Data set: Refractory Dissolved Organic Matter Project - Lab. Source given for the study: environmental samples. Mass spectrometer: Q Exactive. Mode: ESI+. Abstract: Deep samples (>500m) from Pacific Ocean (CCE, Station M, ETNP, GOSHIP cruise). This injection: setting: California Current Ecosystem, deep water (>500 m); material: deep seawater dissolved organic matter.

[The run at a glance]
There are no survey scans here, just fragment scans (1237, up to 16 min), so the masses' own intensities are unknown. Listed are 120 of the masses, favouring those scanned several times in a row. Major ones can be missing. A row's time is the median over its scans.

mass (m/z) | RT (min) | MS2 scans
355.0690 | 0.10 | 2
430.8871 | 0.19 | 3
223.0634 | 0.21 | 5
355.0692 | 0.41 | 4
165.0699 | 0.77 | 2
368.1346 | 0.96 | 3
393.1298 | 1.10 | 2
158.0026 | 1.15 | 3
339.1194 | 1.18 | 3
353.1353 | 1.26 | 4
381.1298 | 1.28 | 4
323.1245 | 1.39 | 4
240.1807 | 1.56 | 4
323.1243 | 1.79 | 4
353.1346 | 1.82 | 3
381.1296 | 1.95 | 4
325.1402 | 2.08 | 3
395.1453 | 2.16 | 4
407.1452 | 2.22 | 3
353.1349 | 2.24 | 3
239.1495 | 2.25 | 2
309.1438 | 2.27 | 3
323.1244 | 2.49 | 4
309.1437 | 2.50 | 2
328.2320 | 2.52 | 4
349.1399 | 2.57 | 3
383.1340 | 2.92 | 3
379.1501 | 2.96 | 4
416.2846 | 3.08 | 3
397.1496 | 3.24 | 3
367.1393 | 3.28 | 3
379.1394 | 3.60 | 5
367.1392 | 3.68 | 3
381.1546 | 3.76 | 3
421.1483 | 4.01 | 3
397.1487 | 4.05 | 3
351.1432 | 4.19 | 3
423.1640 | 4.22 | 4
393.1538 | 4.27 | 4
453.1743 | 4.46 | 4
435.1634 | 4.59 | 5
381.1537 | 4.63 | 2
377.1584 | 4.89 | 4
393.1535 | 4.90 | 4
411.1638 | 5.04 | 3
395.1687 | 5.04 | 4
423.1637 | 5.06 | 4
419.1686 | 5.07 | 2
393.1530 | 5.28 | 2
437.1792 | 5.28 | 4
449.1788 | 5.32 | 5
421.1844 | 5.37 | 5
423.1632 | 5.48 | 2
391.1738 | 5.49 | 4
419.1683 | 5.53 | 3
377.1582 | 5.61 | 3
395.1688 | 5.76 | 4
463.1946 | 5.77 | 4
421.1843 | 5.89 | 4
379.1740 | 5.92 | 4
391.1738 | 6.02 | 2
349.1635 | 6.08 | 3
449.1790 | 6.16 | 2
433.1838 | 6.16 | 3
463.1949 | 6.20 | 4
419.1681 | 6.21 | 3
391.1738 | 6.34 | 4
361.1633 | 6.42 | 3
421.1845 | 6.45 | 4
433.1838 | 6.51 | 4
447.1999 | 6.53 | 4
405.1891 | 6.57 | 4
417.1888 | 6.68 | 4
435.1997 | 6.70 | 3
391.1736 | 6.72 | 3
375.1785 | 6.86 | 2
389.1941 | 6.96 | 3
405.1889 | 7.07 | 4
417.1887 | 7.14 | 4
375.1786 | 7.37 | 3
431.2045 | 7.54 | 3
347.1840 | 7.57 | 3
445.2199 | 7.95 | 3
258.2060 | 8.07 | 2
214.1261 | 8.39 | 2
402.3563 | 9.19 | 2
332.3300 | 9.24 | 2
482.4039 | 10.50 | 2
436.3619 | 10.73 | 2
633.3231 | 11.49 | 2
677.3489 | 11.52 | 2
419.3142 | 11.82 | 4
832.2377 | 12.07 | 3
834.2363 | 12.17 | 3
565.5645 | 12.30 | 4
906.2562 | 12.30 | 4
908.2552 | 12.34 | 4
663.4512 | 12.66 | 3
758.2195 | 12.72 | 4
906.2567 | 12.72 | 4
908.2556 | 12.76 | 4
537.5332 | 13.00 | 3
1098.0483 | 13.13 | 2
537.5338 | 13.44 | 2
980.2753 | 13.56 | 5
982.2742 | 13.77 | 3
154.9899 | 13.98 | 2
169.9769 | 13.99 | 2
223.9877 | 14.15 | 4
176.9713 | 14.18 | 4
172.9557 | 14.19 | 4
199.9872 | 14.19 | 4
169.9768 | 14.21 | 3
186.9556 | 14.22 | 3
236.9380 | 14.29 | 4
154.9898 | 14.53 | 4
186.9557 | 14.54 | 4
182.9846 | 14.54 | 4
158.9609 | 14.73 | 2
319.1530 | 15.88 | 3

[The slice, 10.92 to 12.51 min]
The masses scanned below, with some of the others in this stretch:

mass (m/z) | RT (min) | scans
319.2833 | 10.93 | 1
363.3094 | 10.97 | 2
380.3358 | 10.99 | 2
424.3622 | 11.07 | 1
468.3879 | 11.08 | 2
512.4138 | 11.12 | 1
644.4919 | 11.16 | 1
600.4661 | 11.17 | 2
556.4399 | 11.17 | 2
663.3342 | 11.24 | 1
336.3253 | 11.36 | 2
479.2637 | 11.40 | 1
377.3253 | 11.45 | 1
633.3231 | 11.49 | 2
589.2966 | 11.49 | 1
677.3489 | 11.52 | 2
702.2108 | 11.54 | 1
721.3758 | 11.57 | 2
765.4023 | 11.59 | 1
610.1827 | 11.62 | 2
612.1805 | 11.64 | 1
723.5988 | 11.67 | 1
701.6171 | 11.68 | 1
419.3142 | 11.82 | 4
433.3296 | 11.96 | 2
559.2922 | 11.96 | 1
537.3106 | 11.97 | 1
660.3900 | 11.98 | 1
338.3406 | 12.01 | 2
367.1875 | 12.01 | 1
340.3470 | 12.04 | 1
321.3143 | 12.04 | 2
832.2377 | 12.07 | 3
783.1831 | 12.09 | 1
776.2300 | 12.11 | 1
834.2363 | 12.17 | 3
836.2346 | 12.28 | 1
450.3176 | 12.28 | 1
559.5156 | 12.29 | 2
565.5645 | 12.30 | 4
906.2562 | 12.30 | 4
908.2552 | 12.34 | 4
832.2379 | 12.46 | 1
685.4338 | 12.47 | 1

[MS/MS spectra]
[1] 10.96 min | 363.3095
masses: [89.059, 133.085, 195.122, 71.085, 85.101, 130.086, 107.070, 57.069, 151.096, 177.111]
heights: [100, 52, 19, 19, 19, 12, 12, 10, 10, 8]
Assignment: 3,6,9,12-Tetraoxatetracosan-1-ol, CCCCCCCCCCCCOCCOCCOCCOCCO or a close isomer (C20H42O5, [M+H]+). Likely class: Organooxygen compounds.
Candidates for C20H42O5 [M+H]+, with the chance of each: 44% 3,6,9,12-Tetraoxatetracosan-1-ol, CCCCCCCCCCCCOCCOCCOCCOCCO; 56% not listed

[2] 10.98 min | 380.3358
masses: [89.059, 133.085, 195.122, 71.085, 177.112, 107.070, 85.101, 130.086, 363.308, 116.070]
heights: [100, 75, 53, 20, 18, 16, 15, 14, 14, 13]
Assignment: Appears at about the same time as scan 1, and the two masses fit one molecule, C20H42O5, as [M+H]+ there and [M+NH4]+ here. Precursor loses NH3 to 363.308. Fragments: 195.122 C8H19O5+, 71.085 C5H11+. Likely 3,6,9,12-Tetraoxatetracosan-1-ol, CCCCCCCCCCCCOCCOCCOCCOCCO or a close isomer (C20H42O5, [M+NH4]+). Likely class: Organooxygen compounds.

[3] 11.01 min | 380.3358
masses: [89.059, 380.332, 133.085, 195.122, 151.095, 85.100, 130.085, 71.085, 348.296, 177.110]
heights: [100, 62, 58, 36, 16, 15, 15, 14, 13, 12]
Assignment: Comes out with scan 1, and together they fit one molecule, C20H42O5, as [M+H]+ there and [M+NH4]+ here. From this scan alone: By mass alone: 133.085 C6H13O3+, 130.085 C6H12NO2+, 89.059 C4H9O2+, 85.100 C6H13+, 71.085 C5H11+.

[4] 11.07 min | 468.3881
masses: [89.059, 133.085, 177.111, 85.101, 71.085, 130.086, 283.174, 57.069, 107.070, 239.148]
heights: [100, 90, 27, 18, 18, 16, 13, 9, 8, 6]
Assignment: Peaks explained: 283.174 C12H27O7+, 239.148 C10H23O6+, 107.070 C4H11O3+, 85.101 C6H13+, 71.085 C5H11+, 57.069 C4H9+. C24H54NO7+; most likely C24H50O7 as [M+NH4]+. No structure assigned. Likely class: Organooxygen compounds.
Candidates for C24H50O7 [M+NH4]+, with the chance of each: 20% Hexaethylene glycol monododecyl ether, CCCCCCCCCCCCOCCOCCOCCOCCOCCOCCO; 5% CCCCCCCCCCC(C)OCCOCCOCCOCCOCCOCCO (in silico); 75% not listed

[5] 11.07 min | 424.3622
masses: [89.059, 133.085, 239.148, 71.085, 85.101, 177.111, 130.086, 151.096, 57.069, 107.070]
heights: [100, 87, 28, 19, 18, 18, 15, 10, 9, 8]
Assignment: Assigned ions: 239.148 C10H23O6+, 151.096 C6H15O4+, 85.101 C6H13+, 71.085 C5H11+. [M+NH4]+ of C22H46O6; a weak lead is Laureth-5, CCCCCCCCCCCCOCCOCCOCCOCCOCCO or something close to it. Likely class: Organooxygen compounds.

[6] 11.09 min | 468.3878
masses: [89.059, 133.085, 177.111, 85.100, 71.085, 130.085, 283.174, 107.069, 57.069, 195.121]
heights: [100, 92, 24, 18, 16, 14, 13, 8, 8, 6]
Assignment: C24H54NO7+; most likely C24H50O7 as [M+NH4]+. No structure assigned. Likely class: Organooxygen compounds.
Candidates for C24H50O7 [M+NH4]+, with the chance of each: 20% Hexaethylene glycol monododecyl ether, CCCCCCCCCCCCOCCOCCOCCOCCOCCOCCO; 5% CCCCCCCCCCC(C)OCCOCCOCCOCCOCCOCCO (in silico); 75% not listed

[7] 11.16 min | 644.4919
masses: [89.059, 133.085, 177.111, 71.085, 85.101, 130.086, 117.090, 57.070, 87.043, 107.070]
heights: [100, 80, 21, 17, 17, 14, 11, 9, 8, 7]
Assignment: [M+NH4]+ of C32H66O11; a weak lead is CCCCCCCCCCCCOCCOCCOCCOCCOCCOCCOCCOCCOCCOCCO or something close to it. Likely class: Organooxygen compounds.
Candidates for C32H66O11 [M+NH4]+, with the chance of each: 33% CCCCCCCCCCCCOCCOCCOCCOCCOCCOCCOCCOCCOCCOCCO; 67% not listed

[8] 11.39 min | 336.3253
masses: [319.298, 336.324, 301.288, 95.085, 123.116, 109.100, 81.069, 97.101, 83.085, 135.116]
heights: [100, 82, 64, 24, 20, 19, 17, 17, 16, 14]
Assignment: Precursor loses NH3 to 319.298, H2O + NH3 to 301.288. Composition C22H42NO+; not identified further.

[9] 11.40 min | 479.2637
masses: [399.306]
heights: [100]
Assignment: Precursor loses SO3 to 399.306. Likely CCCCCCCCCCCCCOCCOCCOCCOCCOS(=O)(=O)O or a close isomer (C21H44O8S, [M+Na]+).

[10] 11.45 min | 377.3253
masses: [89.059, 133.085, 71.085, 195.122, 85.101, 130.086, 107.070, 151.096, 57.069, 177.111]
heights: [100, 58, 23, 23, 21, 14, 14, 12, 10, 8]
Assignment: [M+H]+ of C21H44O5; a weak lead is 2-[2-[2-(2-tridecoxyethoxy)ethoxy]ethoxy]ethanol, CCCCCCCCCCCCCOCCOCCOCCOCCO or something close to it. Likely class: Organooxygen compounds.

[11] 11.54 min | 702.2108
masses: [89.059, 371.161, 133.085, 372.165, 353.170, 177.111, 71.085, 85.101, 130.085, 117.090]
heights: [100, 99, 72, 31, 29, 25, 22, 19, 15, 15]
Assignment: Reads as siloxane background ion. A better scan would help confirm this.

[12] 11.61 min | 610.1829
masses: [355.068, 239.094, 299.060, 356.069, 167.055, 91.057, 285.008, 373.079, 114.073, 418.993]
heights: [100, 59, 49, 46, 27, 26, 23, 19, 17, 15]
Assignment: Reads as siloxane background ion.

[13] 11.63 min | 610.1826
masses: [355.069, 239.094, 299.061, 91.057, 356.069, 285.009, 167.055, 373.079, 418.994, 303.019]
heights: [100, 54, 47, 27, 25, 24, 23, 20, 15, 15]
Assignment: Reads as siloxane background ion.

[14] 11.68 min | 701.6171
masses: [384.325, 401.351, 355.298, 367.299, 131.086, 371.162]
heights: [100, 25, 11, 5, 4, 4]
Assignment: [M+H]+ of C44H80N2O4; a weak lead is CCCCCCC(O)CCCCCCCCCCC(=O)NCc1cccc(CNC(=O)CCCCCCCCCCC(O)CCCCCC)c1 or something close to it. Likely class: Fatty Acyls.

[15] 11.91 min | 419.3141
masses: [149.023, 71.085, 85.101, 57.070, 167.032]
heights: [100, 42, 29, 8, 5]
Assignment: By mass alone: 85.101 C6H13+, 71.085 C5H11+, 57.070 C4H9+. Ranked ion formulas (unconfirmed): C26H43O4+ 0.91. If right, neutral C26H42O4, [M+H]+.

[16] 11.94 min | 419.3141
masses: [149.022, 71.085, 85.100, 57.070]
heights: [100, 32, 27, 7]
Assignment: Ranked ion formulas (unconfirmed): C26H43O4+ 0.91. If right, neutral C26H42O4, [M+H]+. If C26H43O4+: peaks explained: 149.022 C8H5O3+, 85.100 C6H13+, 71.085 C5H11+, 57.070 C4H9+.

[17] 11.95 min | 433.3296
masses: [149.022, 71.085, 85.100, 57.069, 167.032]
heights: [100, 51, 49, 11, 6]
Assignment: C27H45O4+; most likely C27H44O4 as [M+H]+. No structure assigned. Likely class: Benzene and substituted derivatives.
Candidates for C27H44O4 [M+H]+, with the chance of each: 14% CC(C)CCCCCCCOC(=O)c1ccccc1C(=O)OCCCCCCC(C)C; 9% 2-O-decyl 1-O-nonyl benzene-1,2-dicarboxylate, CCCCCCCCCCOC(=O)c1ccccc1C(=O)OCCCCCCCCC; 77% not listed

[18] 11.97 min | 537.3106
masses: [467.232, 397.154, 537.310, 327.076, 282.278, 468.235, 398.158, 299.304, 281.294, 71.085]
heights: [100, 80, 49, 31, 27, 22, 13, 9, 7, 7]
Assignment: Fragment formulas: 467.232 C28H36O4P+, 397.154 C23H26O4P+. C33H46O4P+; most likely C33H45O4P as [M+H]+. No structure assigned. Likely class: Organic phosphoric acids and derivatives.
Candidates for C33H45O4P [M+H]+, with the chance of each: 49% tris[4-(2-methylbutan-2-yl)phenyl] phosphate, CCC(C)(C)c1ccc(OP(=O)(Oc2ccc(C(C)(C)CC)cc2)Oc2ccc(C(C)(C)CC)cc2)cc1; 3% tris[2-(2-methylbutan-2-yl)phenyl] phosphate, CCC(C)(C)c1ccccc1OP(=O)(Oc1ccccc1C(C)(C)CC)Oc1ccccc1C(C)(C)CC; 3% tris(4-pentan-3-ylphenyl) phosphate, CCC(CC)c1ccc(OP(=O)(Oc2ccc(C(CC)CC)cc2)Oc2ccc(C(CC)CC)cc2)cc1; 45% not listed

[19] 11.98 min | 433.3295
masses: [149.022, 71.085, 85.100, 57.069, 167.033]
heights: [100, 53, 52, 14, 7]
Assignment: C27H45O4+; most likely C27H44O4 as [M+H]+. No structure assigned. Likely class: Benzene and substituted derivatives.
Candidates for C27H44O4 [M+H]+, with the chance of each: 14% CC(C)CCCCCCCOC(=O)c1ccccc1C(=O)OCCCCCCC(C)C; 9% 2-O-decyl 1-O-nonyl benzene-1,2-dicarboxylate, CCCCCCCCCCOC(=O)c1ccccc1C(=O)OCCCCCCCCC; 77% not listed

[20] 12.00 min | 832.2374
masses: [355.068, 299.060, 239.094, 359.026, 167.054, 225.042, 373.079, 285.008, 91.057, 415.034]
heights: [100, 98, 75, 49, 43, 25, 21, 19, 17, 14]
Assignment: Reads as siloxane background ion.

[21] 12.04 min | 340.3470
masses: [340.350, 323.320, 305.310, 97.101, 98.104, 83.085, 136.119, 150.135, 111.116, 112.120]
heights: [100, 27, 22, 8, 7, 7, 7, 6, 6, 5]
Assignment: Precursor loses NH3 to 323.320, H2O + NH3 to 305.310. Ion formula probably C22H44NO+. The selected precursor is its M+2 isotope peak.

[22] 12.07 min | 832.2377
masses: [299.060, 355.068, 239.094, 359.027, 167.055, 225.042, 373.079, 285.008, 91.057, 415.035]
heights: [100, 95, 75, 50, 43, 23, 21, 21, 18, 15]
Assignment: Reads as siloxane background ion.

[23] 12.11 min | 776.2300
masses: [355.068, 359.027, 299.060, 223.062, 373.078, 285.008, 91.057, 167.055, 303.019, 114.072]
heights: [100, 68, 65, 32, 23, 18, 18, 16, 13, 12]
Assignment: Reads as siloxane background ion.

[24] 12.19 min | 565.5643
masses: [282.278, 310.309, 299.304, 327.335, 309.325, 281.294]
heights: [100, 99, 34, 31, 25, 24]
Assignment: Fragment formulas: 327.335 C20H43N2O+, 310.309 C20H40NO+, 309.325 C20H41N2+, 299.304 C18H39N2O+, 282.278 C18H36NO+, 281.294 C18H37N2+. Likely N-[2-(hexadecanoylamino)ethyl]octadecanamide, CCCCCCCCCCCCCCCCCC(=O)NCCNC(=O)CCCCCCCCCCCCCCC or a close isomer (C36H72N2O2, [M+H]+). Likely class: Fatty Acyls.

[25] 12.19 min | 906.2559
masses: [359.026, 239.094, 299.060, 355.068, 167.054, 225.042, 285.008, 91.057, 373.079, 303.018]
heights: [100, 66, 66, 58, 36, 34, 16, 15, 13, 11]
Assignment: Reads as siloxane background ion.

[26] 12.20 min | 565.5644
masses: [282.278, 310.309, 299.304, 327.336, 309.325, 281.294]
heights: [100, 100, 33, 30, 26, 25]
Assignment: Likely N-[2-(hexadecanoylamino)ethyl]octadecanamide, CCCCCCCCCCCCCCCCCC(=O)NCCNC(=O)CCCCCCCCCCCCCCC or a close isomer (C36H72N2O2, [M+H]+). Likely class: Fatty Acyls.

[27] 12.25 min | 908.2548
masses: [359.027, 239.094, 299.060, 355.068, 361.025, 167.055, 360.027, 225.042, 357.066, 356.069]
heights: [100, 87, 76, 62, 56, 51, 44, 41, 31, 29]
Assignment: Reads as siloxane background ion.

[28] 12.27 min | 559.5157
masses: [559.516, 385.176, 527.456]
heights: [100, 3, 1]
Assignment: Composition C34H68N2NaO2+; not identified further. Another ion of the same compound would help confirm this.

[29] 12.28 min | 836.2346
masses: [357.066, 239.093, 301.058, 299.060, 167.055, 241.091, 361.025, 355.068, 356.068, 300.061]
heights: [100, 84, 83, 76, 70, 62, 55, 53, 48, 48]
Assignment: No annotation.

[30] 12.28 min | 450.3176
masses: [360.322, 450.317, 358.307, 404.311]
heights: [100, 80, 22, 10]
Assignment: Precursor loses CH2O2 to 404.311. Ranked ion formulas (unconfirmed): C24H45NNaO5+ 0.18.

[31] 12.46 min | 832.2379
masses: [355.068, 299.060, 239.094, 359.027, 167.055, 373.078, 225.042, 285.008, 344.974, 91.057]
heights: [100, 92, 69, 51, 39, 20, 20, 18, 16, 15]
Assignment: Reads as siloxane background ion.

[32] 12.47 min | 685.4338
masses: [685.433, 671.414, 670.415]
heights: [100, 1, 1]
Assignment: Likely Tris(2,4-di-tert-butylphenyl)phosphate, CC(C)(C)c1ccc(OP(=O)(Oc2ccc(C(C)(C)C)cc2C(C)(C)C)Oc2ccc(C(C)(C)C)cc2C(C)(C)C)c(C(C)(C)C)c1 (C42H63O4P, [M+Na]+). Another ion of the same compound would help confirm this.

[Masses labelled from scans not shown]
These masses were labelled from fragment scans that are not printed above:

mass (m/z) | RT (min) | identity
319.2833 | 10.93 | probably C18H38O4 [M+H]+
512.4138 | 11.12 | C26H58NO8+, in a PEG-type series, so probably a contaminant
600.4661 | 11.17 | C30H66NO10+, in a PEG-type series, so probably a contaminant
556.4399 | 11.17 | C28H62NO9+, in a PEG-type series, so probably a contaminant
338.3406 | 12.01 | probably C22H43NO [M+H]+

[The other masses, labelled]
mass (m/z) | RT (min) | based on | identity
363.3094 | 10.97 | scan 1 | 3,6,9,12-Tetraoxatetracosan-1-ol or an isomer, C20H42O5 [M+H]+, usually a lab contaminant
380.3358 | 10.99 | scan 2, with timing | probably [M+NH4]+ of the molecule that gives 363.3094 (3,6,9,12-Tetraoxatetracosan-1-ol or an isomer), usually a lab contaminant
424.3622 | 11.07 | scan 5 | tentatively Laureth-5 or an isomer, C22H46O6 [M+NH4]+, usually a lab contaminant
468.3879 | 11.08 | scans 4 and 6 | probably C24H50O7 [M+NH4]+, in a PEG-type series, so probably a contaminant
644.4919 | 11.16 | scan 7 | tentatively CCCCCCCCCCCCOCCOCCOCCOCCOCCOCCOCCOCCOCCOCCO or an isomer, C32H66O11 [M+NH4]+, usually a lab contaminant
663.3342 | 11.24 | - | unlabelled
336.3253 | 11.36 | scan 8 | C22H42NO+
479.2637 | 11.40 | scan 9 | likely CCCCCCCCCCCCCOCCOCCOCCOCCOS(=O)(=O)O or an isomer, C21H44O8S [M+Na]+, usually a lab contaminant
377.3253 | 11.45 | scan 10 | tentatively 2-[2-[2-(2-tridecoxyethoxy)ethoxy]ethoxy]ethanol or an isomer, C21H44O5 [M+H]+, usually a lab contaminant
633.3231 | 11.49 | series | likely a PEG-type polymer or detergent, in a series with steps of C2H4O
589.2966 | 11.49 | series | likely a PEG-type polymer or detergent, in a series with steps of C2H4O
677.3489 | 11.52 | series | likely a PEG-type polymer or detergent, in a series with steps of C2H4O
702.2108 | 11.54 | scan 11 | probably a siloxane background ion
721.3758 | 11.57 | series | likely a PEG-type polymer or detergent, in a series with steps of C2H4O
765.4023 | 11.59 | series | likely a PEG-type polymer or detergent, in a series with steps of C2H4O
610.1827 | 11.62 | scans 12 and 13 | probably a siloxane background ion
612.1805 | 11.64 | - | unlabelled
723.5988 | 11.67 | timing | probably [M+Na]+ of the molecule that gives 701.6171 (C44H80N2O4), usually a lab contaminant
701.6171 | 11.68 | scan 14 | tentatively CCCCCCC(O)CCCCCCCCCCC(=O)NCc1cccc(CNC(=O)CCCCCCCCCCC(O)CCCCCC)c1 or an isomer, C44H80N2O4 [M+H]+, usually a lab contaminant
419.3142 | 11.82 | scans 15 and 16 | unlabelled
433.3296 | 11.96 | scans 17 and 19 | probably C27H44O4 [M+H]+
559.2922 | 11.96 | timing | probably [M+Na]+ of the molecule that gives 537.3106 (C33H45O4P)
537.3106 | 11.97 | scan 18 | probably C33H45O4P [M+H]+
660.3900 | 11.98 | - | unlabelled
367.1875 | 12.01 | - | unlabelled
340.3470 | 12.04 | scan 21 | perhaps an isotope peak of C22H44NO+
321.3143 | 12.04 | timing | probably [M+H-NH3]+ of the molecule that gives 338.3406 (C22H43NO)
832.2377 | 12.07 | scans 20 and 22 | probably a siloxane background ion
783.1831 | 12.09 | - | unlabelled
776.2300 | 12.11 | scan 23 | probably a siloxane background ion
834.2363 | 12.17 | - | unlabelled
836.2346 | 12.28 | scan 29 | unlabelled
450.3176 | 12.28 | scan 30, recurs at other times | unlabelled (perhaps background, or a peak's tail)
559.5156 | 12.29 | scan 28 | probably C34H68N2NaO2+
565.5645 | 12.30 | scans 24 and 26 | likely N-[2-(hexadecanoylamino)ethyl]octadecanamide or an isomer, C36H72N2O2 [M+H]+, usually a lab contaminant
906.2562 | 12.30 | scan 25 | probably a siloxane background ion
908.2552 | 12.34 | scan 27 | probably a siloxane background ion
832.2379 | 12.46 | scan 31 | probably a siloxane background ion
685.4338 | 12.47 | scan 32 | likely Tris(2,4-di-tert-butylphenyl)phosphate, C42H63O4P [M+Na]+, usually a lab contaminant

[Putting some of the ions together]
- At 10.97 min, 2 masses probably come from one molecule, 3,6,9,12-Tetraoxatetracosan-1-ol or an isomer (C20H42O5), usually a lab contaminant: 363.3094 [M+H]+ and 380.3358 [M+NH4]+.
- At 11.68 min, 2 masses probably come from one molecule, tentatively CCCCCCC(O)CCCCCCCCCCC(=O)NCc1cccc(CNC(=O)CCCCCCCCCCC(O)CCCCCC)c1 or an isomer (C44H80N2O4), usually a lab contaminant: 701.6171 [M+H]+ and 723.5988 [M+Na]+.
- At 11.97 min, 2 masses probably come from one molecule, C33H45O4P: 537.3106 [M+H]+ and 559.2922 [M+Na]+.
- At 12.01 min, 2 masses probably come from one molecule, C22H43NO: 338.3406 [M+H]+ and 321.3143 [M+H-NH3]+.